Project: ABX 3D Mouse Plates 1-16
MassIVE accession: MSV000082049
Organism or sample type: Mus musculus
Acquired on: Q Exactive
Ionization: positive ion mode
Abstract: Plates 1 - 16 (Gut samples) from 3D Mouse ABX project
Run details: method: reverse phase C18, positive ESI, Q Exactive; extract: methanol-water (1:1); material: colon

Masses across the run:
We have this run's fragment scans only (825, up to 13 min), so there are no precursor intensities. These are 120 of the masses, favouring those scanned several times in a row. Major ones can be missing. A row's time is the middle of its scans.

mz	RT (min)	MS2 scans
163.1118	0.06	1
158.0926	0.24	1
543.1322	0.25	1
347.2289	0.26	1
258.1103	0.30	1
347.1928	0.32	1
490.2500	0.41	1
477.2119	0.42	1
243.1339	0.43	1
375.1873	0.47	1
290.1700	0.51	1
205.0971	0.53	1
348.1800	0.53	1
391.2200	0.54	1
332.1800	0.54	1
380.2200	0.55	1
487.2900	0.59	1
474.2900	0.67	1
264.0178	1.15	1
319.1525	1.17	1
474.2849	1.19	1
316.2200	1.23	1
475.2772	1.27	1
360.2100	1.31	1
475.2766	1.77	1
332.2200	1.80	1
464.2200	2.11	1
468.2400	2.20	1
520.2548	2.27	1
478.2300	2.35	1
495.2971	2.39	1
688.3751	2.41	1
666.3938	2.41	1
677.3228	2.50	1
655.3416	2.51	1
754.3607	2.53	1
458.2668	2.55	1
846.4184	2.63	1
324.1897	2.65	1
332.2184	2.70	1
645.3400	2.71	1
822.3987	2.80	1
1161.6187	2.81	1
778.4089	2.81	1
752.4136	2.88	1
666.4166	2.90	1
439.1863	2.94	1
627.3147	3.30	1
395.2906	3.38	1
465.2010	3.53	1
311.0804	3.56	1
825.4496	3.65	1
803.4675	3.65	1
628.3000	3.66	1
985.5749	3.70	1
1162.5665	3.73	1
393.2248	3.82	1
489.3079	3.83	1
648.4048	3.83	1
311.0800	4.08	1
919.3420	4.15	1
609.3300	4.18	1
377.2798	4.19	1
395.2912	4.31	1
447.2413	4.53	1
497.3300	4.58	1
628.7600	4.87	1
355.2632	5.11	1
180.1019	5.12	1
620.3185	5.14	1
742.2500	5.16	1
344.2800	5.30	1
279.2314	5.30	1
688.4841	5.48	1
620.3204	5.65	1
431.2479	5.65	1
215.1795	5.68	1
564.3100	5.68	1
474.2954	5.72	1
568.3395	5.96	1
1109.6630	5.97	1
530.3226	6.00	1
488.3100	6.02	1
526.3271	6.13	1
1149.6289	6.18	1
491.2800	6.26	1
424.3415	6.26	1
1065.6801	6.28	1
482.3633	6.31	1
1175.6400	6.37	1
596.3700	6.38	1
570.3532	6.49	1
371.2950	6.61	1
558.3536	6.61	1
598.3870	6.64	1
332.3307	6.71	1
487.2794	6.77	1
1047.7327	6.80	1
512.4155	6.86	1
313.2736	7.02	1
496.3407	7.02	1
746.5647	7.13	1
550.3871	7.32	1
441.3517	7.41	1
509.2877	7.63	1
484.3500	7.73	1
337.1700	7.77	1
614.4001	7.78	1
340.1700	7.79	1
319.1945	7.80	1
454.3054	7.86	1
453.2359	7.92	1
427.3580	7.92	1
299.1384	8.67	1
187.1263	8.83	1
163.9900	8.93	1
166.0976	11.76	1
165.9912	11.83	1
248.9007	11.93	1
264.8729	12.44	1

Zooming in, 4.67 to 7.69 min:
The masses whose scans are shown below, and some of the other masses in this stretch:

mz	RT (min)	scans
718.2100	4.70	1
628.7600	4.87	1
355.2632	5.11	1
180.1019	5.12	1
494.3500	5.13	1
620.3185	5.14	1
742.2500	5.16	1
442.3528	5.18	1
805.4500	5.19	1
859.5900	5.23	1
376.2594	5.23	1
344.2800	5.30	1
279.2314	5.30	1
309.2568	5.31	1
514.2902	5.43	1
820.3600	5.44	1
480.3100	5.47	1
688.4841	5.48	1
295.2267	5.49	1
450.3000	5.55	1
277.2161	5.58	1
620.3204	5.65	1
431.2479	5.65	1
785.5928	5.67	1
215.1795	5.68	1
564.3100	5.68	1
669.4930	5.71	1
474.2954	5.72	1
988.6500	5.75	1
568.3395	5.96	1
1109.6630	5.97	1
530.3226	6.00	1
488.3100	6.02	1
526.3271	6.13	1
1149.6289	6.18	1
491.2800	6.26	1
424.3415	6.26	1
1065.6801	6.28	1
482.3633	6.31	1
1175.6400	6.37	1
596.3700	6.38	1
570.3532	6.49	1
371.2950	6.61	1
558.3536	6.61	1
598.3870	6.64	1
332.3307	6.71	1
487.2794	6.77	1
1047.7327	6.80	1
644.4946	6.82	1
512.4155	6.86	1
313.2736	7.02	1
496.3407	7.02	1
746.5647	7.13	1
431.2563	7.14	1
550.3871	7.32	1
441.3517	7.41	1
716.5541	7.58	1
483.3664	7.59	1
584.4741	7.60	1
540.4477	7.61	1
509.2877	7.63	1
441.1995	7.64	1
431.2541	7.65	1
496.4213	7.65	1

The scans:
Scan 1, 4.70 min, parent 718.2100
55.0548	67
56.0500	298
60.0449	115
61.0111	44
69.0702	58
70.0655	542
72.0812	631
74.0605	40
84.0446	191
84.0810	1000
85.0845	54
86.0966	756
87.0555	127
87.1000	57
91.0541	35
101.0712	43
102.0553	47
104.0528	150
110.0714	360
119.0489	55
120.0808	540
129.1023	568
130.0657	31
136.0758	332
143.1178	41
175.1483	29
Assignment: Candidate ion formulas, none certain: C32H36N3O16+, score 0.10. Fragments with one fitting formula: 136.0758 C8H10NO+, 129.1023 C6H13N2O+, 120.0808 C8H10N+, 110.0714 C5H8N3+, 87.0555 C3H7N2O+, 86.0966 C5H12N+, 84.0810 C5H10N+, 84.0446 C4H6NO+, 72.0812 C4H10N+, 70.0655 C4H8N+, 69.0702 C5H9+, 60.0449 C2H6NO+, 56.0500 C3H6N+, 55.0548 C4H7+.

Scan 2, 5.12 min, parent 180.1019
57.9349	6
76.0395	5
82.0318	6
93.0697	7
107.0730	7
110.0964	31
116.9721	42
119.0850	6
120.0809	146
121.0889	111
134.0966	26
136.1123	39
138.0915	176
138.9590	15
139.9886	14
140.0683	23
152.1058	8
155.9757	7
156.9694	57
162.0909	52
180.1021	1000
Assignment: Composition C10H14NO2+; not identified further. Estimated probability 0.95.
Fragment ions:
  180.1021 C10H14NO2+ precursor
  162.0909 C10H12NO+
  138.0915 C8H12NO+
  136.1123 C9H14N+
  134.0966 C9H12N+
  121.0889 C8H11N+•
  120.0809 C8H10N+
  110.0964 C7H12N+

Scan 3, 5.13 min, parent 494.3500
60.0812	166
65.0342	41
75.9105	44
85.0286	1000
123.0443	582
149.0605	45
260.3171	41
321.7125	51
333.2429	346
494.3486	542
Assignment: Level 3: CAR 21:4;O2 | C28H47NO6 | [M+H]+. The places of the oxygens and of any double bond are not determined.
Fragment ions:
  494.3486 C28H48NO6+ precursor
  333.2429 C21H33O3+
  149.0605 C9H9O2+
  123.0443 C7H7O2+
  85.0286 C4H5O2+
  60.0812 C3H10N+

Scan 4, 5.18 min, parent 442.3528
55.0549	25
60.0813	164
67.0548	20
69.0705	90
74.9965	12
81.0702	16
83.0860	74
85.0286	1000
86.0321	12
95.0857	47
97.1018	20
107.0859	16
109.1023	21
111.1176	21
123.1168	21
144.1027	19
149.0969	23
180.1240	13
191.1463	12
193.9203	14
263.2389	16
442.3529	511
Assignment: [M+H]+ of CAR 18:1;O, C25H47NO5 (rule-based lipid annotation).
Fragment ions:
  442.3529 C25H48NO5+ precursor
  95.0857 C7H11+
  85.0286 C4H5O2+
  83.0860 C6H11+
  69.0705 C5H9+
  60.0813 C3H10N+

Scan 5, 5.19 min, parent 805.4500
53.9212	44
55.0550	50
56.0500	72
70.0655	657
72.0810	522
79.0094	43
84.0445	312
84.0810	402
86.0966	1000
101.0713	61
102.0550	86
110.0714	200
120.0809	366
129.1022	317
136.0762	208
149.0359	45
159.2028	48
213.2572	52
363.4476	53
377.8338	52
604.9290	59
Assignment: Fragments with one fitting formula: 136.0762 C8H10NO+, 120.0809 C8H10N+, 110.0714 C5H8N3+, 102.0550 C4H8NO2+, 101.0713 C4H9N2O+, 86.0966 C5H12N+, 84.0810 C5H10N+, 84.0445 C4H6NO+, 72.0810 C4H10N+, 70.0655 C4H8N+, 56.0500 C3H6N+, 55.0550 C4H7+.

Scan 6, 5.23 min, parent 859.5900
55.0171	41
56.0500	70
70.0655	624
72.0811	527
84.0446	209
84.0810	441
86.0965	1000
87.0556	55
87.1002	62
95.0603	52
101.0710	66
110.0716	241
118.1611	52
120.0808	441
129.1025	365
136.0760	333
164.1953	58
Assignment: Fragments with one fitting formula: 136.0760 C8H10NO+, 129.1025 C6H13N2O+, 120.0808 C8H10N+, 101.0710 C4H9N2O+, 95.0603 C5H7N2+, 87.0556 C3H7N2O+, 86.0965 C5H12N+, 84.0810 C5H10N+, 84.0446 C4H6NO+, 72.0811 C4H10N+, 70.0655 C4H8N+, 56.0500 C3H6N+.

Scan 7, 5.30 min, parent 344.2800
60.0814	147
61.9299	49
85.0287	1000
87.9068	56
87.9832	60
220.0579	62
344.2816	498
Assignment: Composition C19H38NO4+; not identified further. Estimated probability 0.99. Class: Fatty Acyls.
Fragment ions:
  344.2816 C19H38NO4+ precursor
  85.0287 C4H5O2+
  60.0814 C3H10N+

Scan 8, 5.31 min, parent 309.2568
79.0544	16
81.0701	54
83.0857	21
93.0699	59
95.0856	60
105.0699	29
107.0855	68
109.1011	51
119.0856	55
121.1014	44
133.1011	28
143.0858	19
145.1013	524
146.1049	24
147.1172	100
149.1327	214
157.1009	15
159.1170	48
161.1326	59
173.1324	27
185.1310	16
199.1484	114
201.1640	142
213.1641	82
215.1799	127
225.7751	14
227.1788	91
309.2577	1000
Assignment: Composition C23H33+; not identified further. May be an in-source fragment. Estimated probability 0.97.
Fragment ions:
  309.2577 C23H33+ precursor
  227.1788 C17H23+
  215.1799 C16H23+
  213.1641 C16H21+
  201.1640 C15H21+
  199.1484 C15H19+
  173.1324 C13H17+
  161.1326 C12H17+
  159.1170 C12H15+
  149.1327 C11H17+
  147.1172 C11H15+
  145.1013 C11H13+
  133.1011 C10H13+
  121.1014 C9H13+
  119.0856 C9H11+
  109.1011 C8H13+
  107.0855 C8H11+
  105.0699 C8H9+
  95.0856 C7H11+
  93.0699 C7H9+
  81.0701 C6H9+

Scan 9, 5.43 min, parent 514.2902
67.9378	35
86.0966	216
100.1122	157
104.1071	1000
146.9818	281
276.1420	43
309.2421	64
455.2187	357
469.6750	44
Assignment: Lipid LPC 16:2 (C24H46NO7P, [M+Na]+); chains and positions are not fixed. Estimated probability 0.98.
Fragment ions:
  455.2187 C21H37NaO7P+
  309.2421 C19H33O3+
  146.9818 C2H5NaO4P+
  104.1071 C5H14NO+
  100.1122 C6H14N+
  86.0966 C5H12N+

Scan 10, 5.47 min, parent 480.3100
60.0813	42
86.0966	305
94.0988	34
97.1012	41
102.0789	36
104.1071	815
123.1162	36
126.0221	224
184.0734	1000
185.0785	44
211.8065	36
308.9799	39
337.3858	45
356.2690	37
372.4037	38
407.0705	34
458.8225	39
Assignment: LPC 15:1, C23H46NO7P, [M+H]+; lysophosphatidylcholine by its class-specific fragments.
Fragment ions:
  184.0734 C5H15NO4P+
  104.1071 C5H14NO+
  97.1012 C7H13+
  86.0966 C5H12N+
  60.0813 C3H10N+

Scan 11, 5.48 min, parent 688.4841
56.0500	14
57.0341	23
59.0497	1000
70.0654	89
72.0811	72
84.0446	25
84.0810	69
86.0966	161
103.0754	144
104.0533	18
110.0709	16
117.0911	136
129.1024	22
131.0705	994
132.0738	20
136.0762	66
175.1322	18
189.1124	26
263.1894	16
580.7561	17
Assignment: Likely formula C33H66O13 ([M+NH4]+, ion C33H70NO13+). Estimated probability 0.96. Class: Organooxygen compounds.
Candidates for C33H66O13 [M+NH4]+, with the chance of each:
  CC(O)COC(C)COC(C)COC(C)COC(C)COC(C)COC(C)COC(C)COC(C)COC(C)COC(C)C(=O)O (in silico) 0.10
  CC(O)COC(C)COC(C)COC(C)COC(C)COC(C)COC(C)COC(C)COC(C)COC(C)COCCC(=O)O 0.08
  other 0.82
Fragment ions:
  131.0705 C6H11O3+
  117.0911 C6H13O2+
  103.0754 C5H11O2+
  59.0497 C3H7O+

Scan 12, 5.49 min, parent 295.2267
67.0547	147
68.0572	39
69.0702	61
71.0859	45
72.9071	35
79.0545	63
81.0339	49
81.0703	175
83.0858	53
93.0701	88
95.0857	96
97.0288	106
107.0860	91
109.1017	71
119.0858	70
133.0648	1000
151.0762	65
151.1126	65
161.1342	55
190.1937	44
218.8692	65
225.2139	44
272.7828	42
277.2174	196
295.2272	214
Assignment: Composition C18H31O3+; not identified further. Estimated probability 1.00.
Fragment ions:
  295.2272 C18H31O3+ precursor
  277.2174 C18H29O2+
  151.1126 C10H15O+
  151.0762 C9H11O2+
  133.0648 C9H9O+
  119.0858 C9H11+
  109.1017 C8H13+
  107.0860 C8H11+
  97.0288 C5H5O2+
  95.0857 C7H11+
  93.0701 C7H9+
  83.0858 C6H11+
  81.0703 C6H9+
  81.0339 C5H5O+
  79.0545 C6H7+
  71.0859 C5H11+
  69.0702 C5H9+
  67.0547 C5H7+

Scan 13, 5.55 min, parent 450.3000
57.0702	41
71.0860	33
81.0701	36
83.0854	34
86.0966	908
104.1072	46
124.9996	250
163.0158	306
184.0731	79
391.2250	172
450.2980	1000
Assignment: Composition C22H45NO6P+; not identified further. Estimated probability 0.98. Class: Glycerophospholipids.
Fragment ions:
  450.2980 C22H45NO6P+ precursor
  391.2250 C19H36O6P+
  184.0731 C5H15NO4P+
  163.0158 C5H8O4P+
  124.9996 C2H6O4P+
  104.1072 C5H14NO+
  86.0966 C5H12N+
  57.0702 C4H9+

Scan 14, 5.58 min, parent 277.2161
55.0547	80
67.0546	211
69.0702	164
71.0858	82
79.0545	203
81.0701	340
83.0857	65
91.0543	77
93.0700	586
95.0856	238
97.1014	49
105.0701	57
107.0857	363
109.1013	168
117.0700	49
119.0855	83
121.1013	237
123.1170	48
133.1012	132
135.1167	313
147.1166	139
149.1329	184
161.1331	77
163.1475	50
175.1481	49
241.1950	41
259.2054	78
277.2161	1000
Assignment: [M+H-H2O]+ of FA 18:3;O, C18H30O3; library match, given at the level the spectrum supports. Belongs to fatty acid.
Fragment ions:
  277.2161 C18H29O2+ precursor
  259.2054 C18H27O+
  241.1950 C18H25+
  175.1481 C13H19+
  163.1475 C12H19+
  161.1331 C12H17+
  149.1329 C11H17+
  147.1166 C11H15+
  135.1167 C10H15+
  133.1012 C10H13+
  123.1170 C9H15+
  121.1013 C9H13+
  119.0855 C9H11+
  117.0700 C9H9+
  109.1013 C8H13+
  107.0857 C8H11+
  105.0701 C8H9+
  97.1014 C7H13+
  95.0856 C7H11+
  93.0700 C7H9+
  91.0543 C7H7+
  83.0857 C6H11+
  81.0701 C6H9+
  79.0545 C6H7+
  69.0702 C5H9+
  67.0546 C5H7+
  55.0547 C4H7+

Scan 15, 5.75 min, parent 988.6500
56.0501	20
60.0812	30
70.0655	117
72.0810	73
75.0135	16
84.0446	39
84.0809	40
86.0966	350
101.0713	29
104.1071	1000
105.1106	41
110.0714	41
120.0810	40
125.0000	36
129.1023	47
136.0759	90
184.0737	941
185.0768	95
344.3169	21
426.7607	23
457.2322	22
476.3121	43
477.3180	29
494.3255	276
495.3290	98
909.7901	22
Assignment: Best ion formula, uncertain: C48H97N2O14P2+. What was isolated is the M+1 isotope of that ion. Estimated probability 0.54.

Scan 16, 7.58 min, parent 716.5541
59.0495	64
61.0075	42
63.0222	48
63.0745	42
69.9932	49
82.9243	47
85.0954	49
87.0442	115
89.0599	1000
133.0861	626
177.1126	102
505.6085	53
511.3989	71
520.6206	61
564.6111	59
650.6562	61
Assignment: Likely formula C36H74O12 ([M+NH4]+, ion C36H78NO12+). Estimated probability 0.73. Class: Organooxygen compounds.
Candidates for C36H74O12 [M+NH4]+, with the chance of each:
  CCCCCCCCCCCCCCOCCOCCOCCOCCOCCOCCOCCOCCOCCOCCOCCO 0.46
  other 0.54
Fragment ions:
  177.1126 C8H17O4+
  133.0861 C6H13O3+
  89.0599 C4H9O2+
  87.0442 C4H7O2+
  63.0222 C5H3+
  59.0495 C3H7O+

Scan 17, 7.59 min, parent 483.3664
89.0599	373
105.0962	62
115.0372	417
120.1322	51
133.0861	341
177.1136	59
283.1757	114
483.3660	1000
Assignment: Likely formula C26H52O6 ([M+Na]+, ion C26H52NaO6+). Estimated probability 0.81.
Fragment ions:
  483.3660 C26H52NaO6+ precursor
  115.0372 C3H8NaO3+

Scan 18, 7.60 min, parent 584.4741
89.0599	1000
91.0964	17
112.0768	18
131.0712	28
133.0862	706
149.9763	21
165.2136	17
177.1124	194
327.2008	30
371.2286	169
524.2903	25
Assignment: [M+NH4]+ of C30H62O9; a weak lead is CCCCCCCCCCCCCCOCCOCCOCCOCCOCCOCCOCCOCCO or something close to it. Estimated probability 0.60. Class: Organooxygen compounds.
Fragment ions:
  371.2286 C16H35O9+
  177.1124 C8H17O4+
  133.0862 C6H13O3+
  89.0599 C4H9O2+

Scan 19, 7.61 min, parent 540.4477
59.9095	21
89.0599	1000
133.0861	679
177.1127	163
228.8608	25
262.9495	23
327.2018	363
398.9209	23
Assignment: [M+NH4]+ of C28H58O8; a weak lead is CCCCCCCCCCCCCCOCCOCCOCCOCCOCCOCCOCCO or something close to it. Estimated probability 0.61. Class: Organooxygen compounds.
Fragment ions:
  327.2018 C14H31O8+

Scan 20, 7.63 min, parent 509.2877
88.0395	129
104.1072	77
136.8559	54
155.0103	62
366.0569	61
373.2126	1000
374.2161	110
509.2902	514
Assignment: Best ion formula, uncertain: C24H46O9P+. Another ion of the same compound would help confirm this. Estimated probability 0.59.
Fragment ions:
  509.2902 C24H46O9P+ precursor
  373.2126 C19H34O5P+
  155.0103 C3H8O5P+

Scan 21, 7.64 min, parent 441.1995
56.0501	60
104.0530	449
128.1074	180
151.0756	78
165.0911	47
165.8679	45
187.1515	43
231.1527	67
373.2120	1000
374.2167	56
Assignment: Fragments with one fitting formula: 128.1074 C7H14NO+, 56.0501 C3H6N+.

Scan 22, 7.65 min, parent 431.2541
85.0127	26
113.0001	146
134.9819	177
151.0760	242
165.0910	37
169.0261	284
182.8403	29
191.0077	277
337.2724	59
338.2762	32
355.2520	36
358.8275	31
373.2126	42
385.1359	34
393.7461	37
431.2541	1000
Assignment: Best ion formula, uncertain: C24H35N2O5+. A better scan would help confirm this.

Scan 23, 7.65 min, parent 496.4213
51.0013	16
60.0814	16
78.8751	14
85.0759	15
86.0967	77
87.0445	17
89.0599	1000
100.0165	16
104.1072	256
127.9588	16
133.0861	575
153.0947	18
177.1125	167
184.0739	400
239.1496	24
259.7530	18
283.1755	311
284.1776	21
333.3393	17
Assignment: Fragments with one fitting formula: 133.0861 C6H13O3+, 104.1072 C5H14NO+, 89.0599 C4H9O2+, 86.0967 C5H12N+.

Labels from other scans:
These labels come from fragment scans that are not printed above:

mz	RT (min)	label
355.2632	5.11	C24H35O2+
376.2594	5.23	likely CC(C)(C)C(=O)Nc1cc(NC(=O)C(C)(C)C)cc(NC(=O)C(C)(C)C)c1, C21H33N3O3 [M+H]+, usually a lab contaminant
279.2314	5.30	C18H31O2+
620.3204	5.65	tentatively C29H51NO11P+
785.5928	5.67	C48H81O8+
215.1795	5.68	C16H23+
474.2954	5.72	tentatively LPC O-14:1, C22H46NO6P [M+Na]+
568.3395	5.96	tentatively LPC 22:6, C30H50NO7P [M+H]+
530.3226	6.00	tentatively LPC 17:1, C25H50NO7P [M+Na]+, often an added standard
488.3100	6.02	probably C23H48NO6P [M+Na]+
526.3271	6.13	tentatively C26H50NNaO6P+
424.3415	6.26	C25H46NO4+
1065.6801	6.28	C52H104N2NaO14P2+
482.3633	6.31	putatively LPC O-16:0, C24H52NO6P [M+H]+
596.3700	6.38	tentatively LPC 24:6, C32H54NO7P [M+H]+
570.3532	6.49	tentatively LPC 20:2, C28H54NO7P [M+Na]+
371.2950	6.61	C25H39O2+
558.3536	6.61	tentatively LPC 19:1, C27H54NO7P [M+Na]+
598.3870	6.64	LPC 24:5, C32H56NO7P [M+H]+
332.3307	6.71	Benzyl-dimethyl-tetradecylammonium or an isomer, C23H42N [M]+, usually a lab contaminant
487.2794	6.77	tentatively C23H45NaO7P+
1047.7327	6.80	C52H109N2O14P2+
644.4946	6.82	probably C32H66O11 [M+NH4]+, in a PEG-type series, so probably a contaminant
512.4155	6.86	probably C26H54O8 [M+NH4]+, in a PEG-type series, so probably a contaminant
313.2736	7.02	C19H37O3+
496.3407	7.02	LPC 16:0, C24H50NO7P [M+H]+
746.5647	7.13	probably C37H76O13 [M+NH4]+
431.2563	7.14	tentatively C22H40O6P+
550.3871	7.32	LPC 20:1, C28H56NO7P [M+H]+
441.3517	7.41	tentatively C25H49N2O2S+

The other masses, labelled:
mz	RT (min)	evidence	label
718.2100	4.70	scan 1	unknown
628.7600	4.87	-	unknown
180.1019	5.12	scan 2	C10H14NO2+
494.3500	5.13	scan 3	CAR 21:4;O2, C28H47NO6 [M+H]+
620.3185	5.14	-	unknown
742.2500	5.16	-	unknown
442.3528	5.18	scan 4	CAR 18:1;O, C25H47NO5 [M+H]+
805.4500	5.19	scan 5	unknown
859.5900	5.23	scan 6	unknown
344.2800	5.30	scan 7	C19H38NO4+
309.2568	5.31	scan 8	probably C23H33+
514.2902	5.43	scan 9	LPC 16:2, C24H46NO7P [M+Na]+
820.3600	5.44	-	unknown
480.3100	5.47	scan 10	LPC 15:1, C23H46NO7P [M+H]+
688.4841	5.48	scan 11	probably C33H66O13 [M+NH4]+
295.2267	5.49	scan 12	C18H31O3+
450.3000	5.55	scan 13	C22H45NO6P+
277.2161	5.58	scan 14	putatively FA 18:3;O, C18H30O3 [M+H-H2O]+
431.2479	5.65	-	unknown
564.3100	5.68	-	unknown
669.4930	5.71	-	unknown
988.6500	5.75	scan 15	perhaps an isotope peak of C48H97N2O14P2+
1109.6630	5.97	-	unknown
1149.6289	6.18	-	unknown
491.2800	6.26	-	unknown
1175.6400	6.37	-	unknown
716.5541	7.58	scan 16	probably C36H74O12 [M+NH4]+
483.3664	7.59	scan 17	probably C26H52O6 [M+Na]+
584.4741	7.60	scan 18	tentatively CCCCCCCCCCCCCCOCCOCCOCCOCCOCCOCCOCCOCCO or an isomer, C30H62O9 [M+NH4]+, usually a lab contaminant
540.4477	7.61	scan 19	tentatively CCCCCCCCCCCCCCOCCOCCOCCOCCOCCOCCOCCO or an isomer, C28H58O8 [M+NH4]+, usually a lab contaminant
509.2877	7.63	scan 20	tentatively C24H46O9P+
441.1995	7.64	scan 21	unknown
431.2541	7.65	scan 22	tentatively C24H35N2O5+
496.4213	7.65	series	likely a PEG-type polymer or detergent, in a series 44.026 Da apart in neutral mass